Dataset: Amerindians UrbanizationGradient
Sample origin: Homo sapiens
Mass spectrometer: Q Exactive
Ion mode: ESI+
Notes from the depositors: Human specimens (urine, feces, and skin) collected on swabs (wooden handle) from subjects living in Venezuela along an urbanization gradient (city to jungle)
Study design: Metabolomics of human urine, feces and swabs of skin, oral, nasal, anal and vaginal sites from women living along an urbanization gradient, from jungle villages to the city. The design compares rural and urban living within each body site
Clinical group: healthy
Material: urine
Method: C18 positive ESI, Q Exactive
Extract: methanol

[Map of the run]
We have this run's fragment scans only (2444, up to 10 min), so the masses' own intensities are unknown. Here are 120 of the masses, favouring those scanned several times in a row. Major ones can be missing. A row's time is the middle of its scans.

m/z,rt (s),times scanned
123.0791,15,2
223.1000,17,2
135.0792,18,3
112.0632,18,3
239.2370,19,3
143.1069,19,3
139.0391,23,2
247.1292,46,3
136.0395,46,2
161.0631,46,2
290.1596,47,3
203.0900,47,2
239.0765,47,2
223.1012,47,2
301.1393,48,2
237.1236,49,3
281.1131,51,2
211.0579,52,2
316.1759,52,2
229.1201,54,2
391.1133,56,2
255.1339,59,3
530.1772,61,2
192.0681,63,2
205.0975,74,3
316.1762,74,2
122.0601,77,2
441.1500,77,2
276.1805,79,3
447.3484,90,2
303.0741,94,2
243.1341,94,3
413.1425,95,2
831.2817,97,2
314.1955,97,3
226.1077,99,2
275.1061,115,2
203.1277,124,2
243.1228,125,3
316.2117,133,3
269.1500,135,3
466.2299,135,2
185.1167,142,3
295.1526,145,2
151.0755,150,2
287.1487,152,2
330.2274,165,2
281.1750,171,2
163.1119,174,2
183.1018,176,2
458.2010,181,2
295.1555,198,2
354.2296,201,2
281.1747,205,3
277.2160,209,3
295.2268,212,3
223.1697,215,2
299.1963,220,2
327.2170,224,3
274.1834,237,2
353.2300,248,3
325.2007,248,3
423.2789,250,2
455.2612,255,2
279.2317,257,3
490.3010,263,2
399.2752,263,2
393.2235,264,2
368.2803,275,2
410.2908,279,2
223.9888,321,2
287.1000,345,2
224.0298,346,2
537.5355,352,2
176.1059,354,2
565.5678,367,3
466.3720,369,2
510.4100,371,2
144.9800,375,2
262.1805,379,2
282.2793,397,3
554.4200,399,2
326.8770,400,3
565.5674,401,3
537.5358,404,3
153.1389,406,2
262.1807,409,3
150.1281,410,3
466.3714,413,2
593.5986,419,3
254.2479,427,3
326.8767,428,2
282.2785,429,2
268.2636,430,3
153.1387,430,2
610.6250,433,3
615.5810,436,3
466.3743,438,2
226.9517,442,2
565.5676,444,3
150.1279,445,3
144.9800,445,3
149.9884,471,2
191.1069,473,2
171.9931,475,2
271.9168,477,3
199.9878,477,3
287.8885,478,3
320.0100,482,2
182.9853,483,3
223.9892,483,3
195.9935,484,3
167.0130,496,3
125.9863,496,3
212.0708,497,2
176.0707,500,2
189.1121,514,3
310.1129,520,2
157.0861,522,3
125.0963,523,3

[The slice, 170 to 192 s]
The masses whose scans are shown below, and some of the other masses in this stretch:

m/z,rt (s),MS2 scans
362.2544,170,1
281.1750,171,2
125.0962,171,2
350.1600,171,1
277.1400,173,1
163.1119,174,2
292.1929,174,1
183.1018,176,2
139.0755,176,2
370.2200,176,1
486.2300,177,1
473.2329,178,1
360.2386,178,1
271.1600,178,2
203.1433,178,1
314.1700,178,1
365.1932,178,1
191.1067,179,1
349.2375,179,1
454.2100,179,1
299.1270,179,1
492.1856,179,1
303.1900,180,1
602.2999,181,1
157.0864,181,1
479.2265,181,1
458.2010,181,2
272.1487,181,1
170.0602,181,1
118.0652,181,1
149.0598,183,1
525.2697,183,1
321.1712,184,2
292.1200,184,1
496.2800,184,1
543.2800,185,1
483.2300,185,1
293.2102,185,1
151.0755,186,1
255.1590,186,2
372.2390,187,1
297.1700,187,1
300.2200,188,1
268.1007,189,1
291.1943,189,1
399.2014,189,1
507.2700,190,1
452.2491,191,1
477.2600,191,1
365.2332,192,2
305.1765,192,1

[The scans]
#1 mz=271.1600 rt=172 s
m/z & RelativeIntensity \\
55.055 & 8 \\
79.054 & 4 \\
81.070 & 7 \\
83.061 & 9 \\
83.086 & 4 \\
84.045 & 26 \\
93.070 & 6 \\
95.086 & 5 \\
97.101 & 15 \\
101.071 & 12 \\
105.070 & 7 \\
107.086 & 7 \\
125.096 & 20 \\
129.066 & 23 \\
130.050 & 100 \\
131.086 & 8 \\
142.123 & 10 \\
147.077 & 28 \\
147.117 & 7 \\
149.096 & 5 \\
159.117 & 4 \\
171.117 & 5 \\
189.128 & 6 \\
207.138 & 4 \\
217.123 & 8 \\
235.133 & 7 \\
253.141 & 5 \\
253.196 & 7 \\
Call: Small ions: 101.071 C4H9N2O+, 84.045 C4H6NO+, 83.061 C4H7N2+, 55.055 C4H7+. Commonly read as 84.045 (glutamate or glutamine fragment), though other structures fit.

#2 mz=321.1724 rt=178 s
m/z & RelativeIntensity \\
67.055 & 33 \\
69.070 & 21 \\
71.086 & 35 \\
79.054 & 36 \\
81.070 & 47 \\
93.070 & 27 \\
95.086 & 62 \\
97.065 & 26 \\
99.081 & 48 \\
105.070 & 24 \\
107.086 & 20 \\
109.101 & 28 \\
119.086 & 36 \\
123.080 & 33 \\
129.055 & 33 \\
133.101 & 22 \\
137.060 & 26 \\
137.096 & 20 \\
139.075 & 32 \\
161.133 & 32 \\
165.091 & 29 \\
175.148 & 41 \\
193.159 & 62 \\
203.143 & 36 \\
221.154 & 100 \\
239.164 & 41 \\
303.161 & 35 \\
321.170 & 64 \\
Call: Tentative composition C18H25O5+. (p = 0.66).
Assigned peaks:
m/z 321.170 C18H25O5+ precursor
m/z 303.161 C18H23O4+
m/z 239.164 C14H23O3+
m/z 221.154 C14H21O2+
m/z 203.143 C14H19O+
m/z 193.159 C13H21O+
m/z 175.148 C13H19+
m/z 165.091 C10H13O2+
m/z 161.133 C12H17+
m/z 139.075 C8H11O2+
m/z 137.096 C9H13O+
m/z 137.060 C8H9O2+
m/z 133.101 C10H13+
m/z 129.055 C6H9O3+
m/z 123.080 C8H11O+
m/z 119.086 C9H11+
m/z 109.101 C8H13+
m/z 107.086 C8H11+
m/z 105.070 C8H9+
m/z 99.081 C6H11O+
m/z 97.065 C6H9O+
m/z 95.086 C7H11+
m/z 93.070 C7H9+
m/z 81.070 C6H9+
m/z 79.054 C6H7+
m/z 71.086 C5H11+
m/z 69.070 C5H9+
m/z 67.055 C5H7+

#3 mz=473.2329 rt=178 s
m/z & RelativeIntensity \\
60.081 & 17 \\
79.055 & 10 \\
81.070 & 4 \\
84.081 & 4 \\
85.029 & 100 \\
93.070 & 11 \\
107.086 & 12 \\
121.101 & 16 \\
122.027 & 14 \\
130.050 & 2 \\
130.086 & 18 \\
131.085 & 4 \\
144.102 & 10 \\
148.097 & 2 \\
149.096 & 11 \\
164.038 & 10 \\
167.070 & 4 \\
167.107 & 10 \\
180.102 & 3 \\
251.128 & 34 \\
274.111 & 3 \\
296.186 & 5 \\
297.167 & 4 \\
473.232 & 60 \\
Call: Tentative composition C22H37N2O7S+. (p = 0.78).
Chance of each structure for C22H36N2O7S [M+H]+:
CCC=CCC=CC(CC(=O)OC(CC(=O)[O-])C[N+](C)(C)C)SCC(NC(C)=O)C(=O)O (in silico): 0.13
something else: 0.87
Assigned peaks:
m/z 473.232 C22H37N2O7S+ precursor
m/z 296.186 C16H26NO4+
m/z 251.128 C14H19O4+
m/z 167.107 C10H15O2+
m/z 167.070 C9H11O3+
m/z 164.038 C5H10NO3S+
m/z 149.096 C10H13O+
m/z 144.102 C7H14NO2+
m/z 130.086 C6H12NO2+
m/z 122.027 C3H8NO2S+
m/z 121.101 C9H13+
m/z 107.086 C8H11+
m/z 93.070 C7H9+
m/z 85.029 C4H5O2+
m/z 79.055 C6H7+
m/z 60.081 C3H10N+

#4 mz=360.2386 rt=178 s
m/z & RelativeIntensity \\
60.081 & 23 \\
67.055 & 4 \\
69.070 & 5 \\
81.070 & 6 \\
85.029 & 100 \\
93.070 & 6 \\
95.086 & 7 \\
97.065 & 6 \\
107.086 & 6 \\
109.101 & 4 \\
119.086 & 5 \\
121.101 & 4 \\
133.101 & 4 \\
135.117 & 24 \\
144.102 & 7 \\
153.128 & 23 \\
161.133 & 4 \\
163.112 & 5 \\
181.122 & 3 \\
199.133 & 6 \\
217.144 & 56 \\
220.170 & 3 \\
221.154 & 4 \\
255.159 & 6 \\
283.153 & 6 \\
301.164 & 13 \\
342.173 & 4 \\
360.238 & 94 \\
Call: [M+H]+ of CAR 11:1;O2, C18H33NO6 (rule-based lipid annotation). The places of the oxygens and of any double bond are not determined.
Assigned peaks:
m/z 360.238 C18H34NO6+ precursor
m/z 301.164 C15H25O6+
m/z 283.153 C15H23O5+
m/z 255.159 C14H23O4+
m/z 217.144 C11H21O4+
m/z 199.133 C11H19O3+
m/z 163.112 C11H15O+
m/z 153.128 C10H17O+
m/z 144.102 C7H14NO2+
m/z 135.117 C10H15+
m/z 121.101 C9H13+
m/z 119.086 C9H11+
m/z 109.101 C8H13+
m/z 107.086 C8H11+
m/z 97.065 C6H9O+
m/z 95.086 C7H11+
m/z 93.070 C7H9+
m/z 85.029 C4H5O2+
m/z 81.070 C6H9+
m/z 69.070 C5H9+
m/z 60.081 C3H10N+

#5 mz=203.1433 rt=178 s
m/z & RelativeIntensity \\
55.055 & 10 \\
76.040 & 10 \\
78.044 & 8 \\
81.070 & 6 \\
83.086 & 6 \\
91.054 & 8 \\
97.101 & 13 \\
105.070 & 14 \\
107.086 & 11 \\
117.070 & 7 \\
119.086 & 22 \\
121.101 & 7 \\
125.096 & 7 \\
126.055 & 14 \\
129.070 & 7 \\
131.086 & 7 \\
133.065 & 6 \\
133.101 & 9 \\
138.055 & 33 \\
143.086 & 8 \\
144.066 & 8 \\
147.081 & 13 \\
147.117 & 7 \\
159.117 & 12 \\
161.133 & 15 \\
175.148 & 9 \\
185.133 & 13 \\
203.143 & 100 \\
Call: The ion is C14H19O+. (p = 0.97).
Assigned peaks:
m/z 203.143 C14H19O+ precursor
m/z 185.133 C14H17+
m/z 175.148 C13H19+
m/z 161.133 C12H17+
m/z 159.117 C12H15+
m/z 147.117 C11H15+
m/z 147.081 C10H11O+
m/z 143.086 C11H11+
m/z 133.101 C10H13+
m/z 133.065 C9H9O+
m/z 131.086 C10H11+
m/z 129.070 C10H9+
m/z 125.096 C8H13O+
m/z 121.101 C9H13+
m/z 119.086 C9H11+
m/z 117.070 C9H9+
m/z 107.086 C8H11+
m/z 105.070 C8H9+
m/z 97.101 C7H13+
m/z 91.054 C7H7+
m/z 83.086 C6H11+
m/z 81.070 C6H9+
m/z 55.055 C4H7+

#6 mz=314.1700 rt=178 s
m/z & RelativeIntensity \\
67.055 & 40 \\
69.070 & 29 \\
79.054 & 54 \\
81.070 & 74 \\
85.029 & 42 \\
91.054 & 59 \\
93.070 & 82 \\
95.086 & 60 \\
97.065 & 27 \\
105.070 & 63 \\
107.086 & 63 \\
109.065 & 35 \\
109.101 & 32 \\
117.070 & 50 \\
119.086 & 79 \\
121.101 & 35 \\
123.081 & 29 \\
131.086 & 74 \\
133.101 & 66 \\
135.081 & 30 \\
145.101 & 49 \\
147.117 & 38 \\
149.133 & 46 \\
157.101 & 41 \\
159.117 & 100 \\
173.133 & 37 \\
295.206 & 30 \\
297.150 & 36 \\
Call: Small ions: 173.133 C13H17+, 159.117 C12H15+, 157.101 C12H13+, 149.133 C11H17+, 147.117 C11H15+, 145.101 C11H13+, 133.101 C10H13+, 131.086 C10H11+, 121.101 C9H13+, 119.086 C9H11+, 117.070 C9H9+, 109.101 C8H13+, 107.086 C8H11+, 105.070 C8H9+, 95.086 C7H11+, 93.070 C7H9+, 91.054 C7H7+, 85.029 C4H5O2+, 81.070 C6H9+, 79.054 C6H7+, 69.070 C5H9+, 67.055 C5H7+. Commonly read as 91.054 (benzyl or tropylium), though other structures fit.

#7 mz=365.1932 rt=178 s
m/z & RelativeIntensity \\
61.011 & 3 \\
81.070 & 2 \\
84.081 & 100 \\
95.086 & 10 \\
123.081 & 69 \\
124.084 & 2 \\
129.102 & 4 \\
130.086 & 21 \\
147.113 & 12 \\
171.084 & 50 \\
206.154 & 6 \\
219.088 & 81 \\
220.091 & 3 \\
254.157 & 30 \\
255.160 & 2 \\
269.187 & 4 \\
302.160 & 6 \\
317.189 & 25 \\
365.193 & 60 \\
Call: Tentative formulas, best first: C16H33N2O3S2+ 0.78; C16H25N6O4+ 0.09. If right, neutral C16H32N2O3S2, [M+H]+. Assuming C16H33N2O3S2+: fragment formulas: 317.189 C15H29N2O3S+, 302.160 C15H28NOS2+, 254.157 C14H24NOS+, 219.088 C10H19OS2+, 206.154 C13H20NO+, 171.084 C9H15OS+, 147.113 C6H15N2O2+, 130.086 C6H12NO2+, 123.081 C8H11O+, 95.086 C7H11+, 84.081 C5H10N+. Losses from the precursor: CH4S to 317.189.

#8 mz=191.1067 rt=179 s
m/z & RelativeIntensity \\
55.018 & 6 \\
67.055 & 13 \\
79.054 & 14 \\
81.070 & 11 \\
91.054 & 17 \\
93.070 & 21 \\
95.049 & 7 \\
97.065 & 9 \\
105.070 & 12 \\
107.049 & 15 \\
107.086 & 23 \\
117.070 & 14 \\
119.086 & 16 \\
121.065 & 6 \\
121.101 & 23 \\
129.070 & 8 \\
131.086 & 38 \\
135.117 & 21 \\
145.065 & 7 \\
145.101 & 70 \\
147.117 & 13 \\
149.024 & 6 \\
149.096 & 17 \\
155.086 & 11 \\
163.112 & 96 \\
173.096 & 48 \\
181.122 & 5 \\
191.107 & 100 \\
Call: The ion is C12H15O2+. (p = 1.00).
Assigned peaks:
m/z 191.107 C12H15O2+ precursor
m/z 173.096 C12H13O+
m/z 163.112 C11H15O+
m/z 155.086 C12H11+
m/z 149.096 C10H13O+
m/z 147.117 C11H15+
m/z 145.101 C11H13+
m/z 145.065 C10H9O+
m/z 135.117 C10H15+
m/z 131.086 C10H11+
m/z 129.070 C10H9+
m/z 121.101 C9H13+
m/z 121.065 C8H9O+
m/z 119.086 C9H11+
m/z 117.070 C9H9+
m/z 107.086 C8H11+
m/z 107.049 C7H7O+
m/z 105.070 C8H9+
m/z 97.065 C6H9O+
m/z 95.049 C6H7O+
m/z 93.070 C7H9+
m/z 91.054 C7H7+
m/z 81.070 C6H9+
m/z 79.054 C6H7+
m/z 67.055 C5H7+
m/z 55.018 C3H3O+

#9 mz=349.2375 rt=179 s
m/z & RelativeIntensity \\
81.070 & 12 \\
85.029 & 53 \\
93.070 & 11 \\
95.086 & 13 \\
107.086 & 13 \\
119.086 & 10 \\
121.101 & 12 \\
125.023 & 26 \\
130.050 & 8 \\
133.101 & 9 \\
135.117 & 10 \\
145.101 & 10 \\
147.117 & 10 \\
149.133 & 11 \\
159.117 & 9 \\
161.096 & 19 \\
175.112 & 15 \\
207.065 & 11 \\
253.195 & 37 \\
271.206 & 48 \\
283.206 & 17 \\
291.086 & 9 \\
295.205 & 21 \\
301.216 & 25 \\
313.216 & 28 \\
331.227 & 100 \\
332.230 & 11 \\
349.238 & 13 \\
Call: Likely Alfadolone, CC12CC(=O)C3C(CCC4CC(O)CCC43C)C1CCC2C(=O)CO or a close isomer (C21H32O4, [M+H]+). (p = 0.82).
Chance of each structure for C21H32O4 [M+H]+:
Alfadolone, CC12CC(=O)C3C(CCC4CC(O)CCC43C)C1CCC2C(=O)CO: 0.44
CC(=O)C1(O)CCC2C3CCC4CC(O)CCC4(C)C3C(=O)CC21C: 0.21
CC(=O)C1CCC2C3CCC4CC(O)C(O)CC4(C)C3C(=O)CC12C: 0.04
something else: 0.31
Assigned peaks:
m/z 349.238 C21H33O4+ precursor
m/z 331.227 C21H31O3+
m/z 313.216 C21H29O2+
m/z 301.216 C20H29O2+
m/z 295.205 C21H27O+
m/z 283.206 C20H27O+
m/z 271.206 C19H27O+
m/z 253.195 C19H25+
m/z 207.065 C11H11O4+
m/z 175.112 C12H15O+
m/z 161.096 C11H13O+
m/z 159.117 C12H15+
m/z 149.133 C11H17+
m/z 147.117 C11H15+
m/z 145.101 C11H13+
m/z 135.117 C10H15+
m/z 133.101 C10H13+
m/z 125.023 C6H5O3+
m/z 121.101 C9H13+
m/z 119.086 C9H11+
m/z 107.086 C8H11+
m/z 95.086 C7H11+
m/z 93.070 C7H9+
m/z 85.029 C4H5O2+
m/z 81.070 C6H9+

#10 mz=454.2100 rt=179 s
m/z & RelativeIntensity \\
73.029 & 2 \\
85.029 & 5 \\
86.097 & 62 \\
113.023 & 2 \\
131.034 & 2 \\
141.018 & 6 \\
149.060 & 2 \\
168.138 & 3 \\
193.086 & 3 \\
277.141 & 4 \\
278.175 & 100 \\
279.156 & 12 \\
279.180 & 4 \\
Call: Likely formula C22H31NO9 ([M+H]+, ion C22H32NO9+). (p = 0.97).
Chance of each structure for C22H31NO9 [M+H]+:
O=C(O)C1OC(Oc2cc(CCCCC(=O)N3CCCCC3)ccc2O)C(O)C(O)C1O (in silico): 0.12
O=C(O)C1OC(Oc2ccc(CCCCC(=O)N3CCCCC3)cc2O)C(O)C(O)C1O (in silico): 0.10
something else: 0.78
Assigned peaks:
m/z 278.175 C16H24NO3+
m/z 141.018 C6H5O4+
m/z 86.097 C5H12N+
m/z 85.029 C4H5O2+

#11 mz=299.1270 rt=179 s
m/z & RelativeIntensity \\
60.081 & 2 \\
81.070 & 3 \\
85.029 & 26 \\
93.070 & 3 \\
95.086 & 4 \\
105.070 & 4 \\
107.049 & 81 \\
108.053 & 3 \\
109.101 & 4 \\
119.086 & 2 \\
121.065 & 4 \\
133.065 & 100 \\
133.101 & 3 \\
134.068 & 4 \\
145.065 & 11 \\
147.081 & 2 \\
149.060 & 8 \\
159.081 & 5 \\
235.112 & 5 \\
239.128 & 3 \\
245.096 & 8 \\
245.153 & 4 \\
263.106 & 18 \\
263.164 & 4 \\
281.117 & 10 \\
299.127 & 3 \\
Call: Formula C18H18O4, ion [M+H]+. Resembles Enterolactone (O=C1OCC(Cc2cccc(O)c2)C1Cc1cccc(O)c1) but not peak for peak; possibly an isomer.
Assigned peaks:
m/z 299.127 C18H19O4+ precursor
m/z 281.117 C18H17O3+
m/z 263.106 C18H15O2+
m/z 245.096 C18H13O+
m/z 235.112 C17H15O+
m/z 159.081 C11H11O+
m/z 149.060 C9H9O2+
m/z 147.081 C10H11O+
m/z 145.065 C10H9O+
m/z 133.065 C9H9O+
m/z 121.065 C8H9O+
m/z 107.049 C7H7O+
m/z 105.070 C8H9+

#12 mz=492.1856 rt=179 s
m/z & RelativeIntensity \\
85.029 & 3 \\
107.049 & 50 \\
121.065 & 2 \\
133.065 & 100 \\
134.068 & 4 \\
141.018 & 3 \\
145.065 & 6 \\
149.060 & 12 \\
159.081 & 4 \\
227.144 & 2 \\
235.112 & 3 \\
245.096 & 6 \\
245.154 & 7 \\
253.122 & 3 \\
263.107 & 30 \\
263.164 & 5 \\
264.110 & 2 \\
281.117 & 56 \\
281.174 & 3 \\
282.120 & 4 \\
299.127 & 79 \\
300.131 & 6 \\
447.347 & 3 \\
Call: Tentatively Enterolactone 3''-glucuronide, O=C1OCC(Cc2cccc(OC3OC(C(=O)O)C(O)C(O)C3O)c2)C1Cc1cccc(O)c1 or a related isomer (C24H26O10, [M+NH4]+). (p = 0.52). Likely class: Lignan glycosides.
Chance of each structure for C24H26O10 [M+NH4]+:
Enterolactone 3''-glucuronide, O=C1OCC(Cc2cccc(OC3OC(C(=O)O)C(O)C(O)C3O)c2)C1Cc1cccc(O)c1: 0.26
Enterolactone 3'-glucuronide, O=C1OCC(Cc2cccc(O)c2)C1Cc1cccc(OC2OC(C(=O)O)C(O)C(O)C2O)c1: 0.24
something else: 0.50
Assigned peaks:
m/z 299.127 C18H19O4+
m/z 281.117 C18H17O3+
m/z 263.164 C16H23O3+
m/z 263.107 C18H15O2+
m/z 245.154 C16H21O2+
m/z 245.096 C18H13O+
m/z 149.060 C9H9O2+
m/z 145.065 C10H9O+
m/z 133.065 C9H9O+
m/z 107.049 C7H7O+

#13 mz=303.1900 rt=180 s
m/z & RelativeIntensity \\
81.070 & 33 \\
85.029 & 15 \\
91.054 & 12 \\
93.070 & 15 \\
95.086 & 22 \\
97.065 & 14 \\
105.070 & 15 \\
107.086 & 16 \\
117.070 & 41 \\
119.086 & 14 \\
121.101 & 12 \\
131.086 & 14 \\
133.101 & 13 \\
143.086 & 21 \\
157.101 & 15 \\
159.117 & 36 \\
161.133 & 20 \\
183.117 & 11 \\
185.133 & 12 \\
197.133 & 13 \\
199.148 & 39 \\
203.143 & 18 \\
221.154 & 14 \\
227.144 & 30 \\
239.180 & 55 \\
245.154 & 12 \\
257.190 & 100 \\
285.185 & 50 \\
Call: Small ions: 161.133 C12H17+, 159.117 C12H15+, 157.101 C12H13+, 143.086 C11H11+, 133.101 C10H13+, 131.086 C10H11+, 121.101 C9H13+, 119.086 C9H11+, 117.070 C9H9+, 107.086 C8H11+, 105.070 C8H9+, 95.086 C7H11+, 93.070 C7H9+, 91.054 C7H7+, 85.029 C4H5O2+, 81.070 C6H9+.

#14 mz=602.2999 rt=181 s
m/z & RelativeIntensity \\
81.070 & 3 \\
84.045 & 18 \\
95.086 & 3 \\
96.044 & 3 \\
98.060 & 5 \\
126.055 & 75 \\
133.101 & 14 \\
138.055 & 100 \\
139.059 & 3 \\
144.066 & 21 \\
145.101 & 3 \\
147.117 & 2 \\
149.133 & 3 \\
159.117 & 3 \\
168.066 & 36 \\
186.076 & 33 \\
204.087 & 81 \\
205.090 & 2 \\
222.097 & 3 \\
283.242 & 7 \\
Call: Tentative composition C29H48NO10S+. (p = 0.61).
Assigned peaks:
m/z 283.242 C21H31+
m/z 204.087 C8H14NO5+
m/z 186.076 C8H12NO4+
m/z 168.066 C8H10NO3+
m/z 144.066 C6H10NO3+
m/z 138.055 C7H8NO2+
m/z 133.101 C10H13+
m/z 126.055 C6H8NO2+
m/z 98.060 C5H8NO+
m/z 84.045 C4H6NO+

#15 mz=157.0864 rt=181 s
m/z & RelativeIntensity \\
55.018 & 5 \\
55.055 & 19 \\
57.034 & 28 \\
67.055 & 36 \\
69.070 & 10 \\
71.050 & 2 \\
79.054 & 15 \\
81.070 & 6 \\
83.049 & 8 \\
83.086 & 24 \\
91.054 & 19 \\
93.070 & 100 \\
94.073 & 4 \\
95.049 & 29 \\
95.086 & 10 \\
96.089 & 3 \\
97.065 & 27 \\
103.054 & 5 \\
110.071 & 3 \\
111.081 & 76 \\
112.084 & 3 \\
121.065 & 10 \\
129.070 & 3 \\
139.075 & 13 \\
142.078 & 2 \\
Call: Tentative composition C8H13O3+. A better scan would help confirm this. (p = 0.80).
Assigned peaks:
m/z 139.075 C8H11O2+
m/z 121.065 C8H9O+
m/z 111.081 C7H11O+
m/z 103.054 C8H7+
m/z 97.065 C6H9O+
m/z 95.086 C7H11+
m/z 95.049 C6H7O+
m/z 93.070 C7H9+
m/z 91.054 C7H7+
m/z 83.086 C6H11+
m/z 83.049 C5H7O+
m/z 81.070 C6H9+
m/z 79.054 C6H7+
m/z 69.070 C5H9+
m/z 67.055 C5H7+
m/z 57.034 C3H5O+
m/z 55.055 C4H7+
m/z 55.018 C3H3O+

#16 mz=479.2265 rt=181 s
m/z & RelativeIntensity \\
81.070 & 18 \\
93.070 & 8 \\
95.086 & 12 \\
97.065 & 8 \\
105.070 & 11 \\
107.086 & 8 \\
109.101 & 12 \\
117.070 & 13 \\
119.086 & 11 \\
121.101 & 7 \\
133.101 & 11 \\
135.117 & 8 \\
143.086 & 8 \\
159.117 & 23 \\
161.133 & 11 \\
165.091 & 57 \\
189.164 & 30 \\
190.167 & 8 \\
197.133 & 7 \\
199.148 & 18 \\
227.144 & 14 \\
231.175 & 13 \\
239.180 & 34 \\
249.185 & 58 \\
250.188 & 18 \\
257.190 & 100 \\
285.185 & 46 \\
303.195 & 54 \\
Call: Tentative composition C25H35O9+. (p = 0.66).
Assigned peaks:
m/z 303.195 C19H27O3+
m/z 285.185 C19H25O2+
m/z 257.190 C18H25O+
m/z 249.185 C16H25O2+
m/z 239.180 C18H23+
m/z 231.175 C16H23O+
m/z 227.144 C16H19O+
m/z 199.148 C15H19+
m/z 197.133 C15H17+
m/z 189.164 C14H21+
m/z 165.091 C10H13O2+
m/z 161.133 C12H17+
m/z 159.117 C12H15+
m/z 143.086 C11H11+
m/z 135.117 C10H15+
m/z 133.101 C10H13+
m/z 121.101 C9H13+
m/z 119.086 C9H11+
m/z 117.070 C9H9+
m/z 109.101 C8H13+
m/z 107.086 C8H11+
m/z 105.070 C8H9+
m/z 97.065 C6H9O+
m/z 95.086 C7H11+
m/z 93.070 C7H9+
m/z 81.070 C6H9+

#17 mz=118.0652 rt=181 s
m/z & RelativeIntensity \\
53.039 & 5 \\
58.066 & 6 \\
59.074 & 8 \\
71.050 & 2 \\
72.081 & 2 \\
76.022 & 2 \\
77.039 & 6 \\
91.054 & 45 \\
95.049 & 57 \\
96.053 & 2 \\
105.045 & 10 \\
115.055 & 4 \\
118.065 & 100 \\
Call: The ion is C8H8N+.

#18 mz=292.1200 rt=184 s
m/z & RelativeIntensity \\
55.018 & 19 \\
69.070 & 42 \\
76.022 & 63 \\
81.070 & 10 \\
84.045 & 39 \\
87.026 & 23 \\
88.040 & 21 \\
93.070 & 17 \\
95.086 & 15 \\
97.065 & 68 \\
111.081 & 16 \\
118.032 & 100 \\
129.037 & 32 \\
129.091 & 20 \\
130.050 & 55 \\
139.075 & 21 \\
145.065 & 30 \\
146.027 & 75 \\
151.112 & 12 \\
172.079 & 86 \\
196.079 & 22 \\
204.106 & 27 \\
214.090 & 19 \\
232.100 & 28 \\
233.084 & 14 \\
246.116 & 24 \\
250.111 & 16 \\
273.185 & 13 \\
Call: Tentative formulas, best first: C12H22NO5S+ 0.56. If right, neutral C12H21NO5S, [M+H]+. Assuming C12H22NO5S+: assigned ions: 250.111 C10H20NO4S+, 246.116 C11H20NO3S+, 233.084 C10H17O4S+, 232.100 C10H18NO3S+, 214.090 C10H16NO2S+, 204.106 C9H18NO2S+, 196.079 C10H14NOS+, 172.079 C8H14NOS+, 151.112 C10H15O+, 146.027 C5H8NO2S+, 145.065 C10H9O+, 139.075 C8H11O2+, 130.050 C5H8NO3+, 129.091 C7H13O2+, 129.037 C6H9OS+, 118.032 C4H8NOS+, 111.081 C7H11O+, 97.065 C6H9O+, 95.086 C7H11+, 93.070 C7H9+, 88.040 C3H6NO2+, 87.026 C4H7S+, 84.045 C4H6NO+, 81.070 C6H9+, 76.022 C2H6NS+, 69.070 C5H9+, 55.018 C3H3O+. Losses from the precursor: C2H2O to 250.111, CH2O2 to 246.116.

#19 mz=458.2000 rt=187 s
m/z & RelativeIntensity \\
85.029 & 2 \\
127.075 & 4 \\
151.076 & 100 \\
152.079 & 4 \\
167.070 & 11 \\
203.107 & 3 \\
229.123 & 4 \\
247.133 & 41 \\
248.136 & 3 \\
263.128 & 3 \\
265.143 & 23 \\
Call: Likely formula C21H28O10 ([M+NH4]+, ion C21H32NO10+). (p = 0.98).
Chance of each structure for C21H28O10 [M+NH4]+:
gamma-CEHC glucuronide, Cc1c(OC2OC(C(=O)O)C(O)C(O)C2O)cc2c(c1C)OC(C)(CCC(=O)O)CC2: 0.45
something else: 0.55
Assigned peaks:
m/z 265.143 C15H21O4+
m/z 247.133 C15H19O3+
m/z 229.123 C15H17O2+
m/z 167.070 C9H11O3+
m/z 151.076 C9H11O2+
m/z 127.075 C7H11O2+

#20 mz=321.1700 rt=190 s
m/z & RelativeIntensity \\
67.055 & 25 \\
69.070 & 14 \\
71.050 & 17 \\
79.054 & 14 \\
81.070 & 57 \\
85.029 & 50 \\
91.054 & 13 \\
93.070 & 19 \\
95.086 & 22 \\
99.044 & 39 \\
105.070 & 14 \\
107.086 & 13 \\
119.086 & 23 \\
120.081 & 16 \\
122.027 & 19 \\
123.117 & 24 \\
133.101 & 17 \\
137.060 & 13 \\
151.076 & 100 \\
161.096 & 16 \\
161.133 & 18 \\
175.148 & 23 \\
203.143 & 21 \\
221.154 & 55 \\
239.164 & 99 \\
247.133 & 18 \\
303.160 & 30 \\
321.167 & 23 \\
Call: Formula only (level 4): ion C18H25O5+; adduct uncertain.
Assigned peaks:
m/z 321.167 C18H25O5+ precursor
m/z 303.160 C18H23O4+
m/z 247.133 C15H19O3+
m/z 239.164 C14H23O3+
m/z 221.154 C14H21O2+
m/z 203.143 C14H19O+
m/z 175.148 C13H19+
m/z 161.133 C12H17+
m/z 161.096 C11H13O+
m/z 151.076 C9H11O2+
m/z 137.060 C8H9O2+
m/z 133.101 C10H13+
m/z 123.117 C9H15+
m/z 119.086 C9H11+
m/z 107.086 C8H11+
m/z 105.070 C8H9+
m/z 99.044 C5H7O2+
m/z 95.086 C7H11+
m/z 93.070 C7H9+
m/z 91.054 C7H7+
m/z 85.029 C4H5O2+
m/z 81.070 C6H9+
m/z 79.054 C6H7+
m/z 71.050 C4H7O+
m/z 69.070 C5H9+
m/z 67.055 C5H7+

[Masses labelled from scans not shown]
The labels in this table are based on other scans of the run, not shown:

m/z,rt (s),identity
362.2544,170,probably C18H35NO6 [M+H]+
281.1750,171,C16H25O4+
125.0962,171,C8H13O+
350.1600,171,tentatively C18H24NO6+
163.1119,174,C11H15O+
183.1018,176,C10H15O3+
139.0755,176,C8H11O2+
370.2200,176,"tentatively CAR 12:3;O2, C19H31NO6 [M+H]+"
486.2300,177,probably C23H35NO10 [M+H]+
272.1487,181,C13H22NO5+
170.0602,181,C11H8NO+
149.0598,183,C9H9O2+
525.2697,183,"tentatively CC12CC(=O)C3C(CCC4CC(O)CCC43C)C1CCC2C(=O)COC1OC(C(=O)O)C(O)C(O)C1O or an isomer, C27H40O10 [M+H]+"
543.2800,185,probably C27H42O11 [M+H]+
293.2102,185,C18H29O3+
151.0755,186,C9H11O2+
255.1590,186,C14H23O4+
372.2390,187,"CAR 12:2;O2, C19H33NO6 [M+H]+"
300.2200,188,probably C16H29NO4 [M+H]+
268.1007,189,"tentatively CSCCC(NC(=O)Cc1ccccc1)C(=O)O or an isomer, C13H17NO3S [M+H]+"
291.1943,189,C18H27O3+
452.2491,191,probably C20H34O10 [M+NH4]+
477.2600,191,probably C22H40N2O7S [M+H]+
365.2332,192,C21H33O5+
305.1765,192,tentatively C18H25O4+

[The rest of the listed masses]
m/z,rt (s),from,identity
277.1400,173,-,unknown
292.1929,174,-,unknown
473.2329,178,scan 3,tentatively C22H37N2O7S+
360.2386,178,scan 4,"CAR 11:1;O2, C18H33NO6 [M+H]+"
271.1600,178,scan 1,unknown
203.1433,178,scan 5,C14H19O+
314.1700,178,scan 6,unknown
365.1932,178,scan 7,unknown
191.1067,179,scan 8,C12H15O2+
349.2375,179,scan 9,"likely Alfadolone or an isomer, C21H32O4 [M+H]+"
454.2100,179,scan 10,probably C22H31NO9 [M+H]+
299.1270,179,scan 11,"tentatively Enterolactone or an isomer, C18H18O4 [M+H]+"
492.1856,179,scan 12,"tentatively Enterolactone 3''-glucuronide or an isomer, C24H26O10 [M+NH4]+"
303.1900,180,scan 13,unknown
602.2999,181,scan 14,tentatively C29H48NO10S+
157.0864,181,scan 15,tentatively C8H13O3+
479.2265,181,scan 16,tentatively C25H35O9+
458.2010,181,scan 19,probably C21H28O10 [M+NH4]+
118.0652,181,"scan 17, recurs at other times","probably C8H8N+ (perhaps background, or a peak's tail)"
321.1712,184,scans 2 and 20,tentatively C18H25O5+
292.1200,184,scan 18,unknown
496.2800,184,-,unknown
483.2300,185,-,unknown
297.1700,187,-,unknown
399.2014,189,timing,probably [M+H-2H2O]+ of the molecule that gives 452.2491 (C20H34O10)
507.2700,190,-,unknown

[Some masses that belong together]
- At 191 s, 2 masses probably come from one molecule, C20H34O10: 452.2491 [M+NH4]+ and 399.2014 [M+H-2H2O]+.